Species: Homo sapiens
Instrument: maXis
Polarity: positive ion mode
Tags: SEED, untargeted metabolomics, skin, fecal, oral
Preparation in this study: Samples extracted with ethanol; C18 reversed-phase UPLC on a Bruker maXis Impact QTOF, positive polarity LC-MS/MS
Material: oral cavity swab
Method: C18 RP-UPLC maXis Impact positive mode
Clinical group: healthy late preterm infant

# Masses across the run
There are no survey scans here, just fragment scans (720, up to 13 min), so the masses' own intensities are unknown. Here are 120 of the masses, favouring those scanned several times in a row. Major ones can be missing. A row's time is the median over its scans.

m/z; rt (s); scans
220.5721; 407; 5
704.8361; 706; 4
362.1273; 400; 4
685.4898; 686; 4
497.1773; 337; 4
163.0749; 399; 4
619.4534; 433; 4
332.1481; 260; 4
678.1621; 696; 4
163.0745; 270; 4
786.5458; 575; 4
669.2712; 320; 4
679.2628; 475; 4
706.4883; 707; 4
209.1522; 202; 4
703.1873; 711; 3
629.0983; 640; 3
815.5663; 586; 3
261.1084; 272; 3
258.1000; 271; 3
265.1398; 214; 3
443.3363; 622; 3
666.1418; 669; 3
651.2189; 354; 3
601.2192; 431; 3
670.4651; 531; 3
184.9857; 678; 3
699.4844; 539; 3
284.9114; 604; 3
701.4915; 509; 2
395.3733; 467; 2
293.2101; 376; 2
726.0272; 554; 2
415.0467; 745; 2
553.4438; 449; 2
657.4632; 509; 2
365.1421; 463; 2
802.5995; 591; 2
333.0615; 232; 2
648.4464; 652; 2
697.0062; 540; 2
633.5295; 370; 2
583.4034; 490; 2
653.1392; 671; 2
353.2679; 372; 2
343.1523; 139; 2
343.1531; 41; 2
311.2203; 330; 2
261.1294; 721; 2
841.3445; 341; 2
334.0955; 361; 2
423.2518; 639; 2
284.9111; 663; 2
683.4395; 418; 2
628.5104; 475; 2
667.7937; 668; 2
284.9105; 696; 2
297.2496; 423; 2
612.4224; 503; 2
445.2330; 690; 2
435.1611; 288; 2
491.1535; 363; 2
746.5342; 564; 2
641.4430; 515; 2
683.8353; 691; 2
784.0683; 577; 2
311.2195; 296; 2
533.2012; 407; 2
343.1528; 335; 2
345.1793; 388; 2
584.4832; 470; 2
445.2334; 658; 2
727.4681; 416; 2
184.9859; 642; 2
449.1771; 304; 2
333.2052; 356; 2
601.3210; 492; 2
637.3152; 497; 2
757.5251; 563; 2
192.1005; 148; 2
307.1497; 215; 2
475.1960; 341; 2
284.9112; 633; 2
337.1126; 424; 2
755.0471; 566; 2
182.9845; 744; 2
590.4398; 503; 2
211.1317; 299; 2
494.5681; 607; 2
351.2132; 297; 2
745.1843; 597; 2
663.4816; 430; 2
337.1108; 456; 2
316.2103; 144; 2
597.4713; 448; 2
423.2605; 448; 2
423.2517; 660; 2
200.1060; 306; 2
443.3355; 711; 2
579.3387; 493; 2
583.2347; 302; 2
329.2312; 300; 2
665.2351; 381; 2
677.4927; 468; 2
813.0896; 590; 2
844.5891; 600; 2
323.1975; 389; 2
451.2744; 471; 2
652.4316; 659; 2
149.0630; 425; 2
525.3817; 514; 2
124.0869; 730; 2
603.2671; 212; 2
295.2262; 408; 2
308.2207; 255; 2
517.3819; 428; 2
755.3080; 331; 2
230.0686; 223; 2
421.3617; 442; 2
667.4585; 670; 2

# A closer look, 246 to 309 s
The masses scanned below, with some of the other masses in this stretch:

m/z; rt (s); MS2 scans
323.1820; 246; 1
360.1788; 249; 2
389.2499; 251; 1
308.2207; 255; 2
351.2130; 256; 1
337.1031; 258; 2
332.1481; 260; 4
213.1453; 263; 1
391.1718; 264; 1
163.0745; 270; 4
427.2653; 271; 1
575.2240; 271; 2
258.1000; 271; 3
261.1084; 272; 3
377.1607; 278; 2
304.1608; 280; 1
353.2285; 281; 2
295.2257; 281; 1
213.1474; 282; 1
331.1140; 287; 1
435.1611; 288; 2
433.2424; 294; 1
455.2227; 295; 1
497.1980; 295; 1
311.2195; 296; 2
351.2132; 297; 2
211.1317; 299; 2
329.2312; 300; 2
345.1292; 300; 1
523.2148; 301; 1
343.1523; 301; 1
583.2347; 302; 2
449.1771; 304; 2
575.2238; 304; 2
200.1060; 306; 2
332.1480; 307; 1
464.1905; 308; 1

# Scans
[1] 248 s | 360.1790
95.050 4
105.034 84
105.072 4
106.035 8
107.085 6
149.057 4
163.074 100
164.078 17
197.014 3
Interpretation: Tentatively Di(propylene glycol) dibenzoate, CC(COCC(C)OC(=O)c1ccccc1)OC(=O)c1ccccc1 (C20H22O5, [M+NH4]+). (p = 0.63). Likely class: Benzene and substituted derivatives.
Candidates for C20H22O5 [M+NH4]+, with the chance of each: 0.63 Di(propylene glycol) dibenzoate, CC(COCC(C)OC(=O)c1ccccc1)OC(=O)c1ccccc1; 0.14 2-(2-benzoyloxypropoxy)propyl benzoate, CC(COC(=O)c1ccccc1)OCC(C)OC(=O)c1ccccc1; 0.06 2-(1-benzoyloxypropan-2-yloxy)propyl benzoate, CC(COC(=O)c1ccccc1)OC(C)COC(=O)c1ccccc1; 0.04 3-(3-benzoyloxypropoxy)propyl benzoate, O=C(OCCCOCCCOC(=O)c1ccccc1)c1ccccc1; 0.13 other
Peak formulas, by exact mass: 95.050 C6H7O+; 105.034 C7H5O+; 107.085 C8H11+; 149.057 C9H9O2+; 163.074 C10H11O2+

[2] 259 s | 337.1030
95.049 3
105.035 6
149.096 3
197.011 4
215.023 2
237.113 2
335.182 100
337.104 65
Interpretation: Ion formula probably C18H18NaO5+. This scan alone may not settle the call. Some main peaks are unassigned, so the spectrum may be mixed.

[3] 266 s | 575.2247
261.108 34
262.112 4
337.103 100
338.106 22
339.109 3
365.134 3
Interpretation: Ion formula probably C31H36NaO9+. (p = 0.60)

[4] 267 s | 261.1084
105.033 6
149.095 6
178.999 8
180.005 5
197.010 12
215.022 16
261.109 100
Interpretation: Ion formula probably C13H18NaO4+. Another ion of the same compound would help confirm this.

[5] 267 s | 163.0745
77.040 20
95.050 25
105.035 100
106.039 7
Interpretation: The ion is C10H11O2+. (p = 1.00).
Candidates, with the chance of each: 0.20 Allyl benzoate, C=CCOC(=O)c1ccccc1 as [M+H]+; 0.11 Benzoylacetone, CC(=O)CC(=O)c1ccccc1 as [M+H]+; 0.06 3-hydroxypropyl benzoate, O=C(OCCCO)c1ccccc1 as [M+H-H2O]+; 0.63 other
Peak formulas, by exact mass: 77.040 C6H5+ loss of C4H6O2; 95.050 C6H7O+ loss of C4H4O; 105.035 C7H5O+ loss of C3H6O

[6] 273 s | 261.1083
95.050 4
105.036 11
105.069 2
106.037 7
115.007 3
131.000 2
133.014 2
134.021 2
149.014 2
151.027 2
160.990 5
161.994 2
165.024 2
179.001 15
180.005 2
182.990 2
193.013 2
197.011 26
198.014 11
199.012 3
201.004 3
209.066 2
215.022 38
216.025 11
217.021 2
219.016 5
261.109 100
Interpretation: Ion formula probably C13H18NaO4+. Another ion of the same compound would help confirm this. Some main peaks are unassigned, so the spectrum may be mixed.

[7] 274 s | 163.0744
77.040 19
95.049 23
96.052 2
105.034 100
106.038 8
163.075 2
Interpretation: The ion is C10H11O2+. (p = 1.00).
Candidates, with the chance of each: 0.20 Allyl benzoate, C=CCOC(=O)c1ccccc1 as [M+H]+; 0.11 Benzoylacetone, CC(=O)CC(=O)c1ccccc1 as [M+H]+; 0.06 3-hydroxypropyl benzoate, O=C(OCCCO)c1ccccc1 as [M+H-H2O]+; 0.63 other
Peak formulas, by exact mass: 77.040 C6H5+ loss of C4H6O2; 95.049 C6H7O+ loss of C4H4O; 105.034 C7H5O+ loss of C3H6O; 163.075 C10H11O2+ precursor

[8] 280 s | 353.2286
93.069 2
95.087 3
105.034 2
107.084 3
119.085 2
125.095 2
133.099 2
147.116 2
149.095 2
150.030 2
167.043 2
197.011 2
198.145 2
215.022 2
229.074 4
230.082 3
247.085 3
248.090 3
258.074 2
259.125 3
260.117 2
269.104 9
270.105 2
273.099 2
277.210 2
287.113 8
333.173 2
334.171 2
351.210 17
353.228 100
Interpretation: Ion formula probably C20H33O5+. This scan alone may not settle the call.

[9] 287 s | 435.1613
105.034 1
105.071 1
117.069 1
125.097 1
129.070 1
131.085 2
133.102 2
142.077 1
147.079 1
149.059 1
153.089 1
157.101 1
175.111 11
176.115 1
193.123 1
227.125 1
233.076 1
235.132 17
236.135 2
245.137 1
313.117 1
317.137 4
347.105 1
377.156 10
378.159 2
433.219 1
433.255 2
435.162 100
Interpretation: Ion formula probably C20H28NaO9+. (p = 0.68).
Peak formulas, by exact mass: 105.034 C7H5O+; 105.071 C8H9+; 117.069 C9H9+; 125.097 C8H13O+; 131.085 C10H11+; 133.102 C10H13+; 149.059 C9H9O2+; 157.101 C12H13+; 193.123 C12H17O2+; 233.076 C11H14NaO4+; 347.105 C16H20NaO7+ loss of C4H8O2; 435.162 C20H28NaO9+ precursor

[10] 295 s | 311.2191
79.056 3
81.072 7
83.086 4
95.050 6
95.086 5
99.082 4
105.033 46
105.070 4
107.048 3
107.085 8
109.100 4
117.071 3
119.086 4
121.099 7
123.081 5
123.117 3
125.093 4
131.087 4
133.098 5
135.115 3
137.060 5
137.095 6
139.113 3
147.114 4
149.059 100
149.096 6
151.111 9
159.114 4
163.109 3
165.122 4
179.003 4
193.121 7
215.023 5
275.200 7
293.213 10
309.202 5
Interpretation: Ion C18H31O4+, likely [M+H]+ of C18H30O4; structure open. (p = 0.74).
Peak formulas, by exact mass: 83.086 C6H11+; 95.050 C6H7O+; 95.086 C7H11+; 105.033 C7H5O+; 105.070 C8H9+; 107.085 C8H11+; 109.100 C8H13+; 121.099 C9H13+; 123.081 C8H11O+; 131.087 C10H11+; 137.060 C8H9O2+; 137.095 C9H13O+; 149.059 C9H9O2+; 149.096 C10H13O+; 151.111 C10H15O+; 159.114 C12H15+; 193.121 C12H17O2+; 275.200 C18H27O2+ loss of 2 H2O; 293.213 C18H29O3+ loss of H2O

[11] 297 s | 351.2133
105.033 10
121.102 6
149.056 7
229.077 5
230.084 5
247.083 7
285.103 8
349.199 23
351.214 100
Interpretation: The ion is C20H31O5+. This scan alone may not settle the call.

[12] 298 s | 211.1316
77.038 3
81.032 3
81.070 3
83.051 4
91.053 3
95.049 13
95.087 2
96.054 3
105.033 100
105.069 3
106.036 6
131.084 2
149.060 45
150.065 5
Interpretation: Ion C12H19O3+, likely [M+H]+ of C12H18O3; structure open. This scan alone may not settle the call. (p = 0.76).
Peak formulas, by exact mass: 95.049 C6H7O+; 105.033 C7H5O+; 149.060 C9H9O2+

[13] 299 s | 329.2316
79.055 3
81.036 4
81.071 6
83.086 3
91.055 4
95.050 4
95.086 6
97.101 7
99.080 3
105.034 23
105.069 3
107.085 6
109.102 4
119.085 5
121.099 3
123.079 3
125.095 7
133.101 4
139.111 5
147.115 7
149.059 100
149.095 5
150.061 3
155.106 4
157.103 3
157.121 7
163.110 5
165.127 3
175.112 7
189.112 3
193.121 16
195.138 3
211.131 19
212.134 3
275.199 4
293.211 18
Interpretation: A weak lead: FA 18:2;O3, C18H32O5, [M+H]+. (p = 0.58).
Peak formulas, by exact mass: 81.071 C6H9+; 91.055 C7H7+; 95.050 C6H7O+; 95.086 C7H11+; 97.101 C7H13+; 105.034 C7H5O+; 107.085 C8H11+; 109.102 C8H13+; 119.085 C9H11+; 125.095 C8H13O+; 139.111 C9H15O+; 147.115 C11H15+; 149.059 C9H9O2+; 149.095 C10H13O+; 155.106 C9H15O2+; 157.121 C9H17O2+; 163.110 C11H15O+; 175.112 C12H15O+; 211.131 C12H19O3+; 275.199 C18H27O2+ loss of 3 H2O; 293.211 C18H29O3+ loss of 2 H2O

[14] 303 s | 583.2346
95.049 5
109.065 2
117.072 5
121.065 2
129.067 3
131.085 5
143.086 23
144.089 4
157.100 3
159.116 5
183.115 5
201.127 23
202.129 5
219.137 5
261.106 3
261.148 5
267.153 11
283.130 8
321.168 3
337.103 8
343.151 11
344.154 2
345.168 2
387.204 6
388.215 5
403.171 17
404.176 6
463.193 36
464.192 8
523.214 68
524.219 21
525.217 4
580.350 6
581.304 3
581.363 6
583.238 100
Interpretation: Ion formula probably C26H40NaO13+. (p = 0.58).
Peak formulas, by exact mass: 95.049 C6H7O+; 131.085 C10H11+; 143.086 C11H11+; 157.100 C12H13+; 201.127 C14H17O+; 261.106 C13H18NaO4+; 267.153 C13H24NaO4+; 343.151 C18H24NaO5+; 387.204 C19H31O8+; 403.171 C20H28NaO7+; 583.238 C26H40NaO13+ precursor

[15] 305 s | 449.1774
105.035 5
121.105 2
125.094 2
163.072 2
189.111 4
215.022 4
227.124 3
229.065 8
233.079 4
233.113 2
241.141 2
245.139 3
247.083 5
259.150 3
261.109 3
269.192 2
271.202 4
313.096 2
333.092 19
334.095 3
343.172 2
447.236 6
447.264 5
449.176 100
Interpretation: Ion formula probably C21H30NaO9+. This scan alone may not settle the call. (p = 0.88).
Peak formulas, by exact mass: 105.035 C7H5O+; 163.072 C8H12NaO2+; 189.111 C9H17O4+; 227.124 C10H20NaO4+; 233.113 C12H18NaO3+; 245.139 C12H21O5+; 247.083 C10H15O7+; 269.192 C19H25O+; 333.092 C15H18NaO7+; 449.176 C21H30NaO9+ precursor

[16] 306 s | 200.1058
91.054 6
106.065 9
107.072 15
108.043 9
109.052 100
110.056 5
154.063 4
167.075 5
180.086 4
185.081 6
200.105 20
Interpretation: Tentatively 3-(4-methylanilino)phenol, Cc1ccc(Nc2cccc(O)c2)cc1 or a related isomer (C13H13NO, [M+H]+). (p = 0.50). Likely class: Benzene and substituted derivatives.
Peak formulas, by exact mass: 91.054 C7H7+; 106.065 C7H8N+ loss of C6H6O; 108.043 C6H6NO+ loss of C7H8; 200.105 C13H14NO+ precursor

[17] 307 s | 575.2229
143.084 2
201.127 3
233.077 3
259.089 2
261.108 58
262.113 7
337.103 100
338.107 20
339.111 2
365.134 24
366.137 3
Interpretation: Ion formula probably C31H36NaO9+. (p = 0.60)

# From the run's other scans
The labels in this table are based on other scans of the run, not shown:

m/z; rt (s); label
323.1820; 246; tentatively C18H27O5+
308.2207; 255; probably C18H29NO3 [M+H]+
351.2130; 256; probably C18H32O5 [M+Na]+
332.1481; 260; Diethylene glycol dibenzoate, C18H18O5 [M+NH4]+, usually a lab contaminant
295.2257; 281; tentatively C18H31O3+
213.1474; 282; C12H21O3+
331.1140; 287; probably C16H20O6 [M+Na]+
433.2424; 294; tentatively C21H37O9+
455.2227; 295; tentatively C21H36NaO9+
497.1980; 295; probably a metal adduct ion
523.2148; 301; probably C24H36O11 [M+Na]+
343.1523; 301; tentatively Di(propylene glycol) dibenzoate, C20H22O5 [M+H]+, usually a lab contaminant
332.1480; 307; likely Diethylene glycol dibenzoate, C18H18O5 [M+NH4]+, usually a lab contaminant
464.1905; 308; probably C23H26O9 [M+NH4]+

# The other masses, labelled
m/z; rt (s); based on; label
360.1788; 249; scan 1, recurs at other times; tentatively Di(propylene glycol) dibenzoate, C20H22O5 [M+NH4]+, usually a lab contaminant (perhaps background, or a peak's tail)
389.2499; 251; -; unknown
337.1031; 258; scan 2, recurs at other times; tentatively C18H18NaO5+ (the spectrum may be mixed) (perhaps background, or a peak's tail)
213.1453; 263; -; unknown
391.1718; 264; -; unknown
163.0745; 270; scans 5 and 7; C10H11O2+
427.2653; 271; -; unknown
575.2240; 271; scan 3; tentatively C31H36NaO9+
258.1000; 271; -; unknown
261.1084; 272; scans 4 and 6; tentatively C13H18NaO4+
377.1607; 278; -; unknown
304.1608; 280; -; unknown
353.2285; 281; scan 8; tentatively C20H33O5+
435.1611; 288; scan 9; tentatively C20H28NaO9+
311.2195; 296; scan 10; probably C18H30O4 [M+H]+
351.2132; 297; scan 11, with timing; probably C20H31O5+, though it may just be [M+Na]+ of the molecule that gives 329.2312 (tentatively FA 18:2;O3)
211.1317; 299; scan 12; probably C12H18O3 [M+H]+
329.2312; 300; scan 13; tentatively FA 18:2;O3, C18H32O5 [M+H]+
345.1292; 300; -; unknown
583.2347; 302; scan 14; tentatively C26H40NaO13+
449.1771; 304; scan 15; tentatively C21H30NaO9+
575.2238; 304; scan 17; tentatively C31H36NaO9+
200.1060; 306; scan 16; tentatively 3-(4-methylanilino)phenol or an isomer, C13H13NO [M+H]+